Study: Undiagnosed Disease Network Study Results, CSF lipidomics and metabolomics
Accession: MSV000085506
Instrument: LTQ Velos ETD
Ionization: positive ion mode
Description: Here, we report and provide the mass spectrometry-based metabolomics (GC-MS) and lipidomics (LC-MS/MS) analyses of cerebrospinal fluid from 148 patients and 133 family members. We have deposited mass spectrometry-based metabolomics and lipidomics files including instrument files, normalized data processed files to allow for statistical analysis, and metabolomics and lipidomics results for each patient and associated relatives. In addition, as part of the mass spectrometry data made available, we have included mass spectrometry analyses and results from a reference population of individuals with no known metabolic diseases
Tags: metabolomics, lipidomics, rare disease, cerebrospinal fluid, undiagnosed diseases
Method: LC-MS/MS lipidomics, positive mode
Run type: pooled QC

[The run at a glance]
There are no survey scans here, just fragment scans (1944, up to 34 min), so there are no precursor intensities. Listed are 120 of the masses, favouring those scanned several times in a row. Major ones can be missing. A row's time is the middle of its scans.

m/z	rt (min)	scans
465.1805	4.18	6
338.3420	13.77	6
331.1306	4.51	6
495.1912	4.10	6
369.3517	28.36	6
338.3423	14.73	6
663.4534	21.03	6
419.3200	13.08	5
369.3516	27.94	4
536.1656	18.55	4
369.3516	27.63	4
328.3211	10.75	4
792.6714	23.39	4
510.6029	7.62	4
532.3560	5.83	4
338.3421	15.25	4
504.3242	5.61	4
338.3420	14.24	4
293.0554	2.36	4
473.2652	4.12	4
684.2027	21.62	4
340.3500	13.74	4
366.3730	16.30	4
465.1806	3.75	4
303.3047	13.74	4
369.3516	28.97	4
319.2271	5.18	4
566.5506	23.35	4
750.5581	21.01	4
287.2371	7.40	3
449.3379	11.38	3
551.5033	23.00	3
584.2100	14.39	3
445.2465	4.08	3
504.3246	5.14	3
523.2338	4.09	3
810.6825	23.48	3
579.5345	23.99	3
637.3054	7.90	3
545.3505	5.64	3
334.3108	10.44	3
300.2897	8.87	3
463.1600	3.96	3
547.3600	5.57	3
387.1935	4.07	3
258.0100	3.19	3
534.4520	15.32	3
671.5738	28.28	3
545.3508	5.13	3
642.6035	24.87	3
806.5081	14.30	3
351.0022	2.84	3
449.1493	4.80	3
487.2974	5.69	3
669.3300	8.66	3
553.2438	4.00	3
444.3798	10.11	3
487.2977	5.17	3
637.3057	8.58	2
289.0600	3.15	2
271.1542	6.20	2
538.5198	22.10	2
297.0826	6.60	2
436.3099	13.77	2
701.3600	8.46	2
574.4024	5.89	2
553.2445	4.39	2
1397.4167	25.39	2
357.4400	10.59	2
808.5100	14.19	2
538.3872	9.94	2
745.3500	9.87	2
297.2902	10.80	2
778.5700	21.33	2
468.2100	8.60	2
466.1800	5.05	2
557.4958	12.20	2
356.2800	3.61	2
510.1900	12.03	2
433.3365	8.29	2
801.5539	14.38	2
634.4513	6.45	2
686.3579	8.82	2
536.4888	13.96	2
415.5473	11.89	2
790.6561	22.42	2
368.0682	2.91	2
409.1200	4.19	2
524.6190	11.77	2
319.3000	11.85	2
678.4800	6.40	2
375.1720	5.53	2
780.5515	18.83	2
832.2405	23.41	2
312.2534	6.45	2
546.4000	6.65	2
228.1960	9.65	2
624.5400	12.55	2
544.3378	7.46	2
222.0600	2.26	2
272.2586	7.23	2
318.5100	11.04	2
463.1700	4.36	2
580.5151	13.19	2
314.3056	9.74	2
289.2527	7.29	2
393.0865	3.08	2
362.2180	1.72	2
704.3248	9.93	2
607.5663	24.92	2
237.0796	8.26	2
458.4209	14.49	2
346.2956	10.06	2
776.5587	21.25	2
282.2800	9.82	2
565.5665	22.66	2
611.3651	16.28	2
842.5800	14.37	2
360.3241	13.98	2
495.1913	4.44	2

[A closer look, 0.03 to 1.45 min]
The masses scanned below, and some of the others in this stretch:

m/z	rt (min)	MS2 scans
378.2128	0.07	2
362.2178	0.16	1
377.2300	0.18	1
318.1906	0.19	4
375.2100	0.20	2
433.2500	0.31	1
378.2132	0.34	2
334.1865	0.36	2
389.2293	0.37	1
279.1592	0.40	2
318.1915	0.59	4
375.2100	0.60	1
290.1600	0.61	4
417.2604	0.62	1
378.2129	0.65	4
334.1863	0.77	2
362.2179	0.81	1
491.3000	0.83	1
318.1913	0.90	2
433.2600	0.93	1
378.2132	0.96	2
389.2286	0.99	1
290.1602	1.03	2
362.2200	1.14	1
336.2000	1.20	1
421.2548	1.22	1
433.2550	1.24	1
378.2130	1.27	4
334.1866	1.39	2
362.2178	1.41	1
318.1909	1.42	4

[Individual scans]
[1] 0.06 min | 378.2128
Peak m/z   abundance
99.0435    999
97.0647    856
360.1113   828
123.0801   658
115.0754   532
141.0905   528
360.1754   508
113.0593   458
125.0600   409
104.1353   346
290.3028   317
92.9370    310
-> Tentative composition C17H32NO8+. This spectrum alone may not be enough to confirm it.
Fragment ions:
- 141.0905: C8H13O2+
- 125.0600: C7H9O2+
- 123.0801: C8H11O+
- 115.0754: C6H11O2+
- 113.0593: C6H9O2+
- 99.0435: C5H7O2+
- 97.0647: C6H9O+

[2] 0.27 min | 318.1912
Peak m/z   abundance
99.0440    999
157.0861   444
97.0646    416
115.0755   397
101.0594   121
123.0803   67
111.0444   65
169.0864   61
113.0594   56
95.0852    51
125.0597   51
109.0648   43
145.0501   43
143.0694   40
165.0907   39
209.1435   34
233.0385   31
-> C15H28NO6+; most likely C15H24O6 as [M+NH4]+. No structure assigned.
Fragment ions:
- 169.0864: C9H13O3+
- 157.0861: C8H13O3+
- 145.0501: C6H9O4+
- 125.0597: C7H9O2+
- 123.0803: C8H11O+
- 115.0755: C6H11O2+
- 113.0594: C6H9O2+
- 111.0444: C6H7O2+
- 109.0648: C7H9O+
- 101.0594: C5H9O2+
- 99.0440: C5H7O2+
- 97.0646: C6H9O+
- 95.0852: C7H11+
Structure candidates for C15H24O6 [M+NH4]+, most likely first:
- 0.11 CC=COC1C(C2COC(C)(C)O2)OC2OC(C)(C)OC21
- 0.89 none of these

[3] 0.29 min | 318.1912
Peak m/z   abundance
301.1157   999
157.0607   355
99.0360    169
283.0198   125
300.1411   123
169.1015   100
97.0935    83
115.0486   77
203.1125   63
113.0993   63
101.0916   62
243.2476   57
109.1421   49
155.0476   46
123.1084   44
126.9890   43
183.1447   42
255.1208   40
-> Composition C15H28NO6+; not identified further. This scan alone may not settle the call. Some main peaks are unassigned, so the spectrum may be mixed.

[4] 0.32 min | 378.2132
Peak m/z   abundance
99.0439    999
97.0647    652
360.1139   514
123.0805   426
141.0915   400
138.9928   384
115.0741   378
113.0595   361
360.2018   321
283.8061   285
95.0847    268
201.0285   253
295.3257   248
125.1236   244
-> Fragments with one fitting formula: 141.0915 C8H13O2+, 123.0805 C8H11O+, 113.0595 C6H9O2+, 99.0439 C5H7O2+, 97.0647 C6H9O+.

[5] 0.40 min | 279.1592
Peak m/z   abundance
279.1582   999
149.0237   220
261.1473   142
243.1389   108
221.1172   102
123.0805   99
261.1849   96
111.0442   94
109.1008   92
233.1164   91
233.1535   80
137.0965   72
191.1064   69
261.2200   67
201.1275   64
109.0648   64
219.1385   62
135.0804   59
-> C16H23O4+; most likely C16H22O4 as [M+H]+. No structure assigned.
Fragment ions:
- 279.1582: C16H23O4+ (precursor)
- 243.1389: C16H19O2+ (loss of 2 H2O)
- 233.1535: C15H21O2+ (loss of CH2O2)
- 221.1172: C13H17O3+ (loss of C3H6O)
- 219.1385: C14H19O2+ (loss of C2H4O2)
- 201.1275: C14H17O+ (loss of C2H6O3)
- 191.1064: C12H15O2+ (loss of C4H8O2)
- 149.0237: C8H5O3+
- 137.0965: C9H13O+
- 135.0804: C9H11O+
- 123.0805: C8H11O+
- 111.0442: C6H7O2+
- 109.1008: C8H13+
- 109.0648: C7H9O+

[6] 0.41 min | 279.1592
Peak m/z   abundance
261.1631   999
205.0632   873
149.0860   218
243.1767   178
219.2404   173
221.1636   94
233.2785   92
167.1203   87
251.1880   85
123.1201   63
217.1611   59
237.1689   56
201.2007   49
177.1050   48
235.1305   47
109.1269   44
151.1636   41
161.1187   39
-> Composition C16H23O4+; not identified further. This scan alone may not settle the call. Some main peaks are unassigned, so the spectrum may be mixed.

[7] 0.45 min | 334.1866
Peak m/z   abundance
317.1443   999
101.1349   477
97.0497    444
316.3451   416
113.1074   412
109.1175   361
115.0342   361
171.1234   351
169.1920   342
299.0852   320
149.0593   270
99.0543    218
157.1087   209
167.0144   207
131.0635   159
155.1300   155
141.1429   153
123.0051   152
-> Fragments with one fitting formula: 157.1087 C6H13N4O+, 113.1074 C6H13N2+.

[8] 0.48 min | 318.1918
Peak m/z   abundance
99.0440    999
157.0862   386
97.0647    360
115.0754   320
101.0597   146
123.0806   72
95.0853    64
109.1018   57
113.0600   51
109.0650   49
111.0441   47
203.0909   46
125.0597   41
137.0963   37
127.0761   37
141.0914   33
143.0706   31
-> C15H28NO6+; most likely C15H24O6 as [M+NH4]+. No structure assigned.
Fragment ions:
- 203.0909: C9H15O5+
- 157.0862: C8H13O3+
- 125.0597: C7H9O2+
- 123.0806: C8H11O+
- 115.0754: C6H11O2+
- 113.0600: C6H9O2+
- 111.0441: C6H7O2+
- 109.1018: C8H13+
- 109.0650: C7H9O+
- 101.0597: C5H9O2+
- 99.0440: C5H7O2+
- 97.0647: C6H9O+
- 95.0853: C7H11+
Structure candidates for C15H24O6 [M+NH4]+, most likely first:
- 0.11 CC=COC1C(C2COC(C)(C)O2)OC2OC(C)(C)OC21
- 0.89 none of these

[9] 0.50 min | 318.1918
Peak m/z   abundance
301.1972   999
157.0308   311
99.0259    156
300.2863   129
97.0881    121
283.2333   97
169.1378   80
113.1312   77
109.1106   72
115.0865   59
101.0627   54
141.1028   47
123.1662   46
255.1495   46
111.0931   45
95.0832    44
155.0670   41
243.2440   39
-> Composition C15H28NO6+; not identified further. This scan alone may not settle the call. Some main peaks are unassigned, so the spectrum may be mixed.

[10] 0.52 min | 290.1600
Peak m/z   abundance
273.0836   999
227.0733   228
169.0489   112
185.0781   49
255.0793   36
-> Composition C13H24NO6+; not identified further. This scan alone may not settle the call. Some main peaks are unassigned, so the spectrum may be mixed.

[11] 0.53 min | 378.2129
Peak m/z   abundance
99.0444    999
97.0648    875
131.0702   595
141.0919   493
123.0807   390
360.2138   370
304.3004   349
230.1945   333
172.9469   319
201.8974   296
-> Tentative composition C17H32NO8+. This scan alone may not settle the call.
Fragment ions:
- 141.0919: C8H13O2+
- 131.0702: C6H11O3+
- 123.0807: C8H11O+
- 99.0444: C5H7O2+
- 97.0648: C6H9O+

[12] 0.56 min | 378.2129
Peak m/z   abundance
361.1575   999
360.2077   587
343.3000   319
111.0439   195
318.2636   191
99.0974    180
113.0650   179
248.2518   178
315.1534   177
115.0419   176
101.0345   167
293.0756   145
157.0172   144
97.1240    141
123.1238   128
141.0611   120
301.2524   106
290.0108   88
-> Tentative composition C17H32NO8+. This scan alone may not settle the call.

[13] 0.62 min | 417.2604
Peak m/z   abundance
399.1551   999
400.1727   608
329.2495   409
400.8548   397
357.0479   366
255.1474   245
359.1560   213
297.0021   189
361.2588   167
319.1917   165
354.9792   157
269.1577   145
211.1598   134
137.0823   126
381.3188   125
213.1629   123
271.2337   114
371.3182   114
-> Fragments with one fitting formula: 137.0823 C6H9N4+.

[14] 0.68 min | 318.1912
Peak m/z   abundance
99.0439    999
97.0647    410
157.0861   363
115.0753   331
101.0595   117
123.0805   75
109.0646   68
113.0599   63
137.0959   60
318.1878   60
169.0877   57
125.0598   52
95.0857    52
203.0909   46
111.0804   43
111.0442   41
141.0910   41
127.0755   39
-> C15H28NO6+; most likely C15H24O6 as [M+NH4]+. No structure assigned.
Fragment ions:
- 203.0909: C9H15O5+
- 157.0861: C8H13O3+
- 141.0910: C8H13O2+
- 137.0959: C9H13O+
- 125.0598: C7H9O2+
- 123.0805: C8H11O+
- 115.0753: C6H11O2+
- 113.0599: C6H9O2+
- 111.0804: C7H11O+
- 111.0442: C6H7O2+
- 109.0646: C7H9O+
- 101.0595: C5H9O2+
- 99.0439: C5H7O2+
- 97.0647: C6H9O+
- 95.0857: C7H11+
Structure candidates for C15H24O6 [M+NH4]+, most likely first:
- 0.11 CC=COC1C(C2COC(C)(C)O2)OC2OC(C)(C)OC21
- 0.89 none of these

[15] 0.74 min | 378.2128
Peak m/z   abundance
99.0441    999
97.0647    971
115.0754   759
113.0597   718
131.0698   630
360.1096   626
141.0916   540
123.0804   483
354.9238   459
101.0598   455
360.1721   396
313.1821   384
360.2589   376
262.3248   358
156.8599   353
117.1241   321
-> Tentative composition C17H32NO8+. This scan alone may not settle the call.
Fragment ions:
- 141.0916: C8H13O2+
- 131.0698: C6H11O3+
- 123.0804: C8H11O+
- 115.0754: C6H11O2+
- 113.0597: C6H9O2+
- 101.0598: C5H9O2+
- 99.0441: C5H7O2+
- 97.0647: C6H9O+

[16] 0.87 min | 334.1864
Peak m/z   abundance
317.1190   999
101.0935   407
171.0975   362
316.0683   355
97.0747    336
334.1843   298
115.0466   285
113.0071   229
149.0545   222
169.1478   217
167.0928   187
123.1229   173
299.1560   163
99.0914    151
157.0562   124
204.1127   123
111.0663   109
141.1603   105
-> Fragments with one fitting formula: 167.0928 C7H11N4O+, 111.0663 C4H7N4+, 99.0914 C5H11N2+.

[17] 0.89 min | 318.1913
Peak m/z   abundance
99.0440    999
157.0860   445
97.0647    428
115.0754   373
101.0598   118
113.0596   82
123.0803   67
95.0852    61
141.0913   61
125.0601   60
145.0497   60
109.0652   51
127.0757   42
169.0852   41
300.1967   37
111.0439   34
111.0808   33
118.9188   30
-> C15H28NO6+; most likely C15H24O6 as [M+NH4]+. No structure assigned.
Fragment ions:
- 157.0860: C8H13O3+
- 145.0497: C6H9O4+
- 141.0913: C8H13O2+
- 127.0757: C7H11O2+
- 125.0601: C7H9O2+
- 123.0803: C8H11O+
- 115.0754: C6H11O2+
- 113.0596: C6H9O2+
- 109.0652: C7H9O+
- 101.0598: C5H9O2+
- 99.0440: C5H7O2+
- 97.0647: C6H9O+
- 95.0852: C7H11+
Structure candidates for C15H24O6 [M+NH4]+, most likely first:
- 0.11 CC=COC1C(C2COC(C)(C)O2)OC2OC(C)(C)OC21
- 0.89 none of these

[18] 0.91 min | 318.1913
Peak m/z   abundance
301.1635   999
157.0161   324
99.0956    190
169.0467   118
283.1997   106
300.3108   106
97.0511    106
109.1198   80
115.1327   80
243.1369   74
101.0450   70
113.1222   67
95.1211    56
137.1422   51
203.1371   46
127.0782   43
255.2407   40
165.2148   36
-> Tentative composition C15H28NO6+.

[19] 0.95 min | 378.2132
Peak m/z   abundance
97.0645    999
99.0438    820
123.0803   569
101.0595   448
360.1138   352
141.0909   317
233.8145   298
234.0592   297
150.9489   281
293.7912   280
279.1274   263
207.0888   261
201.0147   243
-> Fragments with one fitting formula: 141.0909 C8H13O2+, 123.0803 C8H11O+, 101.0595 C5H9O2+, 99.0438 C5H7O2+, 97.0645 C6H9O+. Tentative formulas, best first: C17H32NO8+ 0.34.

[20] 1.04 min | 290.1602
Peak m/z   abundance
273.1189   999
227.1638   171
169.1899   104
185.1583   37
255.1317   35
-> Composition C13H24NO6+; not identified further. This scan alone may not settle the call.

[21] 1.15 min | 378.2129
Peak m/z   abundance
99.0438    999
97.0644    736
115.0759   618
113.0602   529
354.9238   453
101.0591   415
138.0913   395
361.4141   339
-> Tentative composition C17H32NO8+. This scan alone may not settle the call.
Fragment ions:
- 138.0913: C8H12NO+
- 115.0759: C6H11O2+
- 113.0602: C6H9O2+
- 101.0591: C5H9O2+
- 99.0438: C5H7O2+
- 97.0644: C6H9O+

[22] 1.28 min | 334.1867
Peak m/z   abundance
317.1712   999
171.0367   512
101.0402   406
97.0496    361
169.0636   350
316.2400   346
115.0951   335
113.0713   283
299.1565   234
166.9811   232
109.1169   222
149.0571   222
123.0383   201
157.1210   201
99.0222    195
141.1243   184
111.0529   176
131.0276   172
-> Fragments with one fitting formula: 113.0713 C5H9N2O+.

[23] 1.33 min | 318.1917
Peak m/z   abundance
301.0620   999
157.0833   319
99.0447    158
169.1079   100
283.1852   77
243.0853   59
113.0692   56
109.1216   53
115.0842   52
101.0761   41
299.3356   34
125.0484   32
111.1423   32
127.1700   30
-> Composition C15H28NO6+; not identified further. This scan alone may not settle the call. Some main peaks are unassigned, so the spectrum may be mixed.

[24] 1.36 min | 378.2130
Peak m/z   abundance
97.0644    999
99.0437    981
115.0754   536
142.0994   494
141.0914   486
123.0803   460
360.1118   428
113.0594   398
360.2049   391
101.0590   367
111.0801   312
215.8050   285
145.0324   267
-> Tentative composition C17H32NO8+. This scan alone may not settle the call.
Fragment ions:
- 141.0914: C8H13O2+
- 123.0803: C8H11O+
- 115.0754: C6H11O2+
- 113.0594: C6H9O2+
- 111.0801: C7H11O+
- 101.0590: C5H9O2+
- 99.0437: C5H7O2+
- 97.0644: C6H9O+

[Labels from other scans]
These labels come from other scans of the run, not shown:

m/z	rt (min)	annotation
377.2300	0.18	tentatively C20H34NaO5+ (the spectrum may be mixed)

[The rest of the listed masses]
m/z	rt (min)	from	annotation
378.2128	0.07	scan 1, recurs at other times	tentatively C17H32NO8+ (perhaps background, or a peak's tail)
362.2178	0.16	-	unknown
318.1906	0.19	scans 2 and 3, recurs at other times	probably C15H24O6 [M+NH4]+ (perhaps background, or a peak's tail)
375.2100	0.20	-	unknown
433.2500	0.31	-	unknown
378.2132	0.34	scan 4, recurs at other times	unknown (perhaps background, or a peak's tail)
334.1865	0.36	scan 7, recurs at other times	unknown (perhaps background, or a peak's tail)
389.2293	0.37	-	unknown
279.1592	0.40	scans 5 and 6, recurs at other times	probably C16H22O4 [M+H]+ (perhaps background, or a peak's tail)
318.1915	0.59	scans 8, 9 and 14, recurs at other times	probably C15H24O6 [M+NH4]+ (perhaps background, or a peak's tail)
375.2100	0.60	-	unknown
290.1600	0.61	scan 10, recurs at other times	probably C13H24NO6+ (the spectrum may be mixed) (perhaps background, or a peak's tail)
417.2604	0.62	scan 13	unknown
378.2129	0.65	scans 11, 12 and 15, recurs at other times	tentatively C17H32NO8+ (perhaps background, or a peak's tail)
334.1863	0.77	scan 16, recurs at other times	unknown (perhaps background, or a peak's tail)
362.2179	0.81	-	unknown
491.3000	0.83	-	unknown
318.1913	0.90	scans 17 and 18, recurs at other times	probably C15H24O6 [M+NH4]+ (perhaps background, or a peak's tail)
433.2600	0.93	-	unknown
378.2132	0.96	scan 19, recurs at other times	unknown (perhaps background, or a peak's tail)
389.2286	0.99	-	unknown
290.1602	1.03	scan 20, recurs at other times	probably C13H24NO6+ (perhaps background, or a peak's tail)
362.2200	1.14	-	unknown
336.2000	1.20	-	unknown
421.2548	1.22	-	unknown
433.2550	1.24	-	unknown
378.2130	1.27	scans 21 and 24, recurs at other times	tentatively C17H32NO8+ (perhaps background, or a peak's tail)
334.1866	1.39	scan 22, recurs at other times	unknown (perhaps background, or a peak's tail)
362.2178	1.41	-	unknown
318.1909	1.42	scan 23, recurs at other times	probably C15H28NO6+ (the spectrum may be mixed) (perhaps background, or a peak's tail)